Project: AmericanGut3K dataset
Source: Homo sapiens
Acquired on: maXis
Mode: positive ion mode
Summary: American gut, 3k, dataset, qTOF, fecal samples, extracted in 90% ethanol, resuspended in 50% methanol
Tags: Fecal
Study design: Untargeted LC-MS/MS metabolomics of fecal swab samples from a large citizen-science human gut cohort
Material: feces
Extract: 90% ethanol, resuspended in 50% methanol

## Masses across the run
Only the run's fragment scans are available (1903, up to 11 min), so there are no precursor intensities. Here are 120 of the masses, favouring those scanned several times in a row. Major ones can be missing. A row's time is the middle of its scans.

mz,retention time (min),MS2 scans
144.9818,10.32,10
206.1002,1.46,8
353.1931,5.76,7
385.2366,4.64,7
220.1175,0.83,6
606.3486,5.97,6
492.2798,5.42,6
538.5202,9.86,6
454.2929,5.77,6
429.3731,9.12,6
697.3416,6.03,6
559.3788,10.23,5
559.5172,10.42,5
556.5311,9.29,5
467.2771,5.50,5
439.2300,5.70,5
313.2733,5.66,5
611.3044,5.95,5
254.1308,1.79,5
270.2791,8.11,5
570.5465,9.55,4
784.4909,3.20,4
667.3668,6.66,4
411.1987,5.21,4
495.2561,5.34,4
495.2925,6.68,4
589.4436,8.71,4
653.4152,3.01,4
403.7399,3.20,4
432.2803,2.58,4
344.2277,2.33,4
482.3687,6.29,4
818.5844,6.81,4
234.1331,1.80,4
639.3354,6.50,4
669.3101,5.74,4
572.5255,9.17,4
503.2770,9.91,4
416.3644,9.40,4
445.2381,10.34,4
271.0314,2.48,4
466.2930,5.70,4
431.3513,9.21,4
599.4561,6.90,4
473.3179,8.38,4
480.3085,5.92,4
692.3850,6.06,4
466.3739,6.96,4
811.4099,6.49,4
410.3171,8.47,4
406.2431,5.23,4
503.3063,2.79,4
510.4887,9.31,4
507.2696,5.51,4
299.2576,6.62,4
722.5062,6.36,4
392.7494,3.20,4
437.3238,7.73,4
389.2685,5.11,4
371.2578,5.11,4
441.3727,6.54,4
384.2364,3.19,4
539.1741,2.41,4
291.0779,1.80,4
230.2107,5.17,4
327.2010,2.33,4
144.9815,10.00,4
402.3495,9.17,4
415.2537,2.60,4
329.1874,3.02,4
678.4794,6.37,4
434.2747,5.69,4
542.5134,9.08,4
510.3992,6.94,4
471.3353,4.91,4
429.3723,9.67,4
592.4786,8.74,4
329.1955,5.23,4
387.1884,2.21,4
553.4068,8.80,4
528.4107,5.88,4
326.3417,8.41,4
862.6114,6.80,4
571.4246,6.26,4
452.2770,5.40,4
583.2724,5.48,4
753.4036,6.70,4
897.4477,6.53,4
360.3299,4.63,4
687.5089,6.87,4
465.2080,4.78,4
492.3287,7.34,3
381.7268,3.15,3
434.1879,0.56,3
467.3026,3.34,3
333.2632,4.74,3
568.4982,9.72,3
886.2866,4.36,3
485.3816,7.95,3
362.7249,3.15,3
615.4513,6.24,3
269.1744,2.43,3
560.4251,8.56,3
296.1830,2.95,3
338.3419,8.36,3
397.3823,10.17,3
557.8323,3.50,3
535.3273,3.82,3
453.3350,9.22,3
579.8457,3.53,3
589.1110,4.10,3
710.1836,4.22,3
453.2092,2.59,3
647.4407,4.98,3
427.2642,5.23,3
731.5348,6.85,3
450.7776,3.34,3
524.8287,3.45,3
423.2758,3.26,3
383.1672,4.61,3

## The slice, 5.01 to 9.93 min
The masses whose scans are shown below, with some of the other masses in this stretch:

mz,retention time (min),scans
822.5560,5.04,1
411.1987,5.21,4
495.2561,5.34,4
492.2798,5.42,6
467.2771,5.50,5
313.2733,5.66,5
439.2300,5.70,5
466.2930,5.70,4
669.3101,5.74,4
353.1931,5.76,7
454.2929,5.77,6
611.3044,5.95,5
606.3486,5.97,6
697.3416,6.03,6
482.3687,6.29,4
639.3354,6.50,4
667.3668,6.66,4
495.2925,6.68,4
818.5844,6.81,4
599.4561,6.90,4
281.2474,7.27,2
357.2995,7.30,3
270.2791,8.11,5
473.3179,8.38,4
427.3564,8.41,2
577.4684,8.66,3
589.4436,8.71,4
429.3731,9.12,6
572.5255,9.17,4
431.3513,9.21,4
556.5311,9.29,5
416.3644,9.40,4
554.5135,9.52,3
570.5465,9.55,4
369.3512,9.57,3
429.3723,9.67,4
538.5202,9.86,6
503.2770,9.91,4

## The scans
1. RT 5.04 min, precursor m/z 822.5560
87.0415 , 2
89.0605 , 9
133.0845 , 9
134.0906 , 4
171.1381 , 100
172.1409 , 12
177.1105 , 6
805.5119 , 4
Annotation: Low-mass fragments fit 171.1381 C10H19O2+, 89.0605 C4H9O2+. Formula: undetermined. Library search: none.

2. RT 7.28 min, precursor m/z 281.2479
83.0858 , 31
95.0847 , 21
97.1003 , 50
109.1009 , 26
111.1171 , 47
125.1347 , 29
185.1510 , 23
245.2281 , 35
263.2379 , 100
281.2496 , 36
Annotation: The ion is C18H33O2+. Likely class: Fatty Acyls.
Annotated peaks: 83.0858 C6H11+ | 95.0847 C7H11+ | 97.1003 C7H13+ | 109.1009 C8H13+ | 111.1171 C8H15+ | 263.2379 C18H31O+ | 281.2496 precursor

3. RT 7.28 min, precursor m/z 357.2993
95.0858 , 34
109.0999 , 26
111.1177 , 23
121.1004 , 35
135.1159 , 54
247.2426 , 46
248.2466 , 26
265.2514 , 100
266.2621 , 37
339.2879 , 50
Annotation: Ion C21H41O4+, likely [M+H]+ of C21H40O4; structure open. Likely class: Glycerolipids.
Annotated peaks: 95.0858 C7H11+ | 121.1004 C9H13+ | 135.1159 C10H15+ | 247.2426 C18H31+ | 265.2514 C18H33O+ | 339.2879 C21H39O3+

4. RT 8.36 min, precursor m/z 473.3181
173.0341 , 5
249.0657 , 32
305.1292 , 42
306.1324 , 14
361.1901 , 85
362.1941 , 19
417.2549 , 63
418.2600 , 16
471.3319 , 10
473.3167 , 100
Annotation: Ion C29H46O3P+, likely [M+H]+ of C29H45O3P; structure open. Likely class: Benzene and substituted derivatives.
Annotated peaks: 249.0657 C13H14O3P+ | 305.1292 C17H22O3P+ | 361.1901 C21H30O3P+ | 417.2549 C25H38O3P+ | 473.3167 precursor
Ranked candidates for C29H45O3P [M+H]+: CC(C)(C)c1ccc(OP(C)(=O)Oc2ccc(C(C)(C)C)cc2C(C)(C)C)c(C(C)(C)C)c1: 25% | bis(2,4-ditert-butylphenyl) methyl phosphite, COP(Oc1ccc(C(C)(C)C)cc1C(C)(C)C)Oc1ccc(C(C)(C)C)cc1C(C)(C)C: 14% | Cc1cc(C(C)(C)C)c(OP(O)Oc2ccc(C(C)(C)C)cc2C(C)(C)C)c(C(C)(C)C)c1: 11% | other: 50%

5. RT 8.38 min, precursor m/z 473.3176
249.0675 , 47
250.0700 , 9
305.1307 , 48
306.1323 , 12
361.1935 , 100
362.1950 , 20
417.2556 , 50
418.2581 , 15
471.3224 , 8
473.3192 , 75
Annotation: Ion C29H46O3P+, likely [M+H]+ of C29H45O3P; structure open. Likely class: Benzene and substituted derivatives.
Annotated peaks: 249.0675 C13H14O3P+ | 305.1307 C17H22O3P+ | 361.1935 C21H30O3P+ | 417.2556 C25H38O3P+ | 473.3192 precursor
Ranked candidates for C29H45O3P [M+H]+: CC(C)(C)c1ccc(OP(C)(=O)Oc2ccc(C(C)(C)C)cc2C(C)(C)C)c(C(C)(C)C)c1: 25% | bis(2,4-ditert-butylphenyl) methyl phosphite, COP(Oc1ccc(C(C)(C)C)cc1C(C)(C)C)Oc1ccc(C(C)(C)C)cc1C(C)(C)C: 14% | Cc1cc(C(C)(C)C)c(OP(O)Oc2ccc(C(C)(C)C)cc2C(C)(C)C)c(C(C)(C)C)c1: 11% | other: 50%

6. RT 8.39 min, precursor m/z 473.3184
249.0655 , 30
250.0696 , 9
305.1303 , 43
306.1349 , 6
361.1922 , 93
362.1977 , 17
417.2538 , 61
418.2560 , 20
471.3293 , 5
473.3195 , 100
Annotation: Ion C29H46O3P+, likely [M+H]+ of C29H45O3P; structure open. Likely class: Benzene and substituted derivatives.
Annotated peaks: 249.0655 C13H14O3P+ | 305.1303 C17H22O3P+ | 361.1922 C21H30O3P+ | 417.2538 C25H38O3P+ | 473.3195 precursor
Ranked candidates for C29H45O3P [M+H]+: CC(C)(C)c1ccc(OP(C)(=O)Oc2ccc(C(C)(C)C)cc2C(C)(C)C)c(C(C)(C)C)c1: 25% | bis(2,4-ditert-butylphenyl) methyl phosphite, COP(Oc1ccc(C(C)(C)C)cc1C(C)(C)C)Oc1ccc(C(C)(C)C)cc1C(C)(C)C: 14% | Cc1cc(C(C)(C)C)c(OP(O)Oc2ccc(C(C)(C)C)cc2C(C)(C)C)c(C(C)(C)C)c1: 11% | other: 50%

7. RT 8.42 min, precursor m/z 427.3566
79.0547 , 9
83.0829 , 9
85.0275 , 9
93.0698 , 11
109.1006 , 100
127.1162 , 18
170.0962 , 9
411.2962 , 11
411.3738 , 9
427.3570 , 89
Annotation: The ion is C29H47O2+.
Annotated peaks: 79.0547 C6H7+ | 85.0275 C4H5O2+ | 93.0698 C7H9+ | 109.1006 C8H13+ | 427.3570 precursor
Ranked candidates for C29H46O2 [M+H]+: CC(C)C(=O)CCC(C)C1CC=C2C3=C(CCC21C)C1(C)CCC(O)C(C)(C)C1CC3: 6% | CC(C)CC(=O)CC(C)C1CCC2C3CC=C4C(C)(CCC(O)C45CC5)C3CCC12C: 5% | CC(C)C(=O)CCC(C)C1CCC2(C)C3=C(CCC12C)C1(C)CCC(=O)C(C)C1CC3: 4% | other: 85%

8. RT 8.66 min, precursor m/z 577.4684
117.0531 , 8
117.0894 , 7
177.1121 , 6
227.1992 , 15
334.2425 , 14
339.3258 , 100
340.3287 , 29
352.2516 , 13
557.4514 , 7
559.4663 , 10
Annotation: Ion C32H65O8+, likely [M+H]+ of C32H64O8; structure open.
Annotated peaks: 227.1992 C14H27O2+ | 339.3258 C22H43O2+
Ranked candidates for C32H64O8 [M+H]+: CCCCCCCCCCCCCCCCCC(=O)OCCCCOCCOCCOCCOCCOCCO: 19% | CCCCCCCCCCCCCCCCCCCC(=O)OCCOCCOCCOCCOCCOCCO (in silico): 13% | CCCCCCCCC=CCCCCCCCCOCCOCCOCCOCCOCCOCCOCCO: 3% | other: 65%

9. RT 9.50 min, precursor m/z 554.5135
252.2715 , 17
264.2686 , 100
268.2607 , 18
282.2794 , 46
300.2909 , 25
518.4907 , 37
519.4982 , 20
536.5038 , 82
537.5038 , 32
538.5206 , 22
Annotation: Ion C34H68NO4+, likely [M+H]+ of C34H67NO4; structure open. Likely class: Organooxygen compounds.
Annotated peaks: 264.2686 C18H34N+ | 282.2794 C18H36NO+ | 300.2909 C18H38NO2+ | 518.4907 C34H64NO2+ | 536.5038 C34H66NO3+

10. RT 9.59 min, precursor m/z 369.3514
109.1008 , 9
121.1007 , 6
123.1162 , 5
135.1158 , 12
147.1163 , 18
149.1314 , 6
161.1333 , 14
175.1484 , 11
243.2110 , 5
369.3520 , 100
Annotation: The ion is C27H45+. Likely class: Steroids and steroid derivatives. May be an in-source fragment.
Annotated peaks: 109.1008 C8H13+ | 121.1007 C9H13+ | 123.1162 C9H15+ | 135.1158 C10H15+ | 147.1163 C11H15+ | 149.1314 C11H17+ | 175.1484 C13H19+ | 243.2110 C18H27+ | 369.3520 precursor

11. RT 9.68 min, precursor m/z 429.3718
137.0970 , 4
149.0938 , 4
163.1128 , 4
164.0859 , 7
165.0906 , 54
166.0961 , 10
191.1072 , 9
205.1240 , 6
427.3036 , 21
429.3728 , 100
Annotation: The ion is C29H49O2+.
Annotated peaks: 165.0906 C10H13O2+ | 191.1072 C12H15O2+ | 429.3728 precursor

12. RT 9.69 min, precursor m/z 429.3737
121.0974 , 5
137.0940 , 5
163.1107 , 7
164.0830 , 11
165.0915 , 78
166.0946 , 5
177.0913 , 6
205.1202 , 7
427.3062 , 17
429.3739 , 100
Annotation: The ion is C29H49O2+.
Annotated peaks: 163.1107 C11H15O+ | 164.0830 C10H12O2+• | 165.0915 C10H13O2+ | 177.0913 C11H13O2+ | 429.3739 precursor

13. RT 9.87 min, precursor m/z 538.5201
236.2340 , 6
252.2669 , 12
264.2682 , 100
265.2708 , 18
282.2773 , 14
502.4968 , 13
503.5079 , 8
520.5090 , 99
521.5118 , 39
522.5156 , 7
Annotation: Lipid: Cer 18:1;O2/16:0 (C34H67NO3, [M+H]+). Double-bond positions are not determined.
Annotated peaks: 252.2669 C17H34N+ | 264.2682 C18H34N+ | 282.2773 C18H36NO+ | 502.4968 C34H64NO+ | 520.5090 C34H66NO2+

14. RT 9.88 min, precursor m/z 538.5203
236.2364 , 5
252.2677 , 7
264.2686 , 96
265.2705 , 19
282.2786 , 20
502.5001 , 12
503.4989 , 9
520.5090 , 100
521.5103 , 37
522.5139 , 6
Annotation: Fragments are those of a ceramide. Mass fits Cer 18:1;O2/16:0, C34H67NO3, as [M+H]+.
Annotated peaks: 236.2364 C16H30N+ | 252.2677 C17H34N+ | 264.2686 C18H34N+ | 282.2786 C18H36NO+ | 502.5001 C34H64NO+ | 520.5090 C34H66NO2+

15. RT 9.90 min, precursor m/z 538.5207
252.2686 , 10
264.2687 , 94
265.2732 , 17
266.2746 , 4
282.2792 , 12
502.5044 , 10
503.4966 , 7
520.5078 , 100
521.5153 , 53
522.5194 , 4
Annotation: [M+H]+ of Cer 18:1;O2/16:0, C34H67NO3 (rule-based lipid annotation).
Annotated peaks: 252.2686 C17H34N+ | 264.2687 C18H34N+ | 282.2792 C18H36NO+ | 520.5078 C34H66NO2+

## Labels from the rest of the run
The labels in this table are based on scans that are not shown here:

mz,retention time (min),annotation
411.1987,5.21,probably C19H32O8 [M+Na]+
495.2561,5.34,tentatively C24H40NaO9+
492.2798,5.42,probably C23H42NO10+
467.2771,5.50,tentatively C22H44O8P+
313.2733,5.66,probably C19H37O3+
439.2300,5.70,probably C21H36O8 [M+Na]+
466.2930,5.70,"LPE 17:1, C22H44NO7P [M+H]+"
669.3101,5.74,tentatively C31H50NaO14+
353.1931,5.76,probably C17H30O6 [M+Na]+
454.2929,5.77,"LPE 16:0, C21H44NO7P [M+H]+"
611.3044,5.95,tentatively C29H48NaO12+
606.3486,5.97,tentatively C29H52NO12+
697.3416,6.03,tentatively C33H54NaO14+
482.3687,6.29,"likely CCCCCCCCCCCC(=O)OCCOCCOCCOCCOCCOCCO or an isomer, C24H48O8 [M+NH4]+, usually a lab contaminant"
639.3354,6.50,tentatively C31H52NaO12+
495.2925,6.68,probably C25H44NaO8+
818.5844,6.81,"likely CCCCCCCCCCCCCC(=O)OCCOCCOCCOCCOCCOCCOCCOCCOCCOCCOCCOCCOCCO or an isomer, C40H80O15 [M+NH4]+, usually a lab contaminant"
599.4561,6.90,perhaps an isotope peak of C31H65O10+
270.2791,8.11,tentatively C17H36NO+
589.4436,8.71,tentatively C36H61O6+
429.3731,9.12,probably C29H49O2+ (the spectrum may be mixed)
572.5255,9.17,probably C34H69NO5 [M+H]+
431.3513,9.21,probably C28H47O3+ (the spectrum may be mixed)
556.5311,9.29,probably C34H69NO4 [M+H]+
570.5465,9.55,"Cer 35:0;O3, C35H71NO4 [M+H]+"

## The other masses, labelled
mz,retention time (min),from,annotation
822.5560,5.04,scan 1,unlabelled
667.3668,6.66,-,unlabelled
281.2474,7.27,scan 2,C18H33O2+
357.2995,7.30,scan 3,probably C21H40O4 [M+H]+
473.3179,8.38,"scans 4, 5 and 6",probably C29H45O3P [M+H]+
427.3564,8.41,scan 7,C29H47O2+
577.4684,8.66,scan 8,probably C32H64O8 [M+H]+
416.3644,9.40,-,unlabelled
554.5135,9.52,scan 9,probably C34H67NO4 [M+H]+
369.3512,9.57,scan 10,C27H45+
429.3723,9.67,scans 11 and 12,C29H49O2+
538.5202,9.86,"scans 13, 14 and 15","Cer 18:1;O2/16:0, C34H67NO3 [M+H]+"
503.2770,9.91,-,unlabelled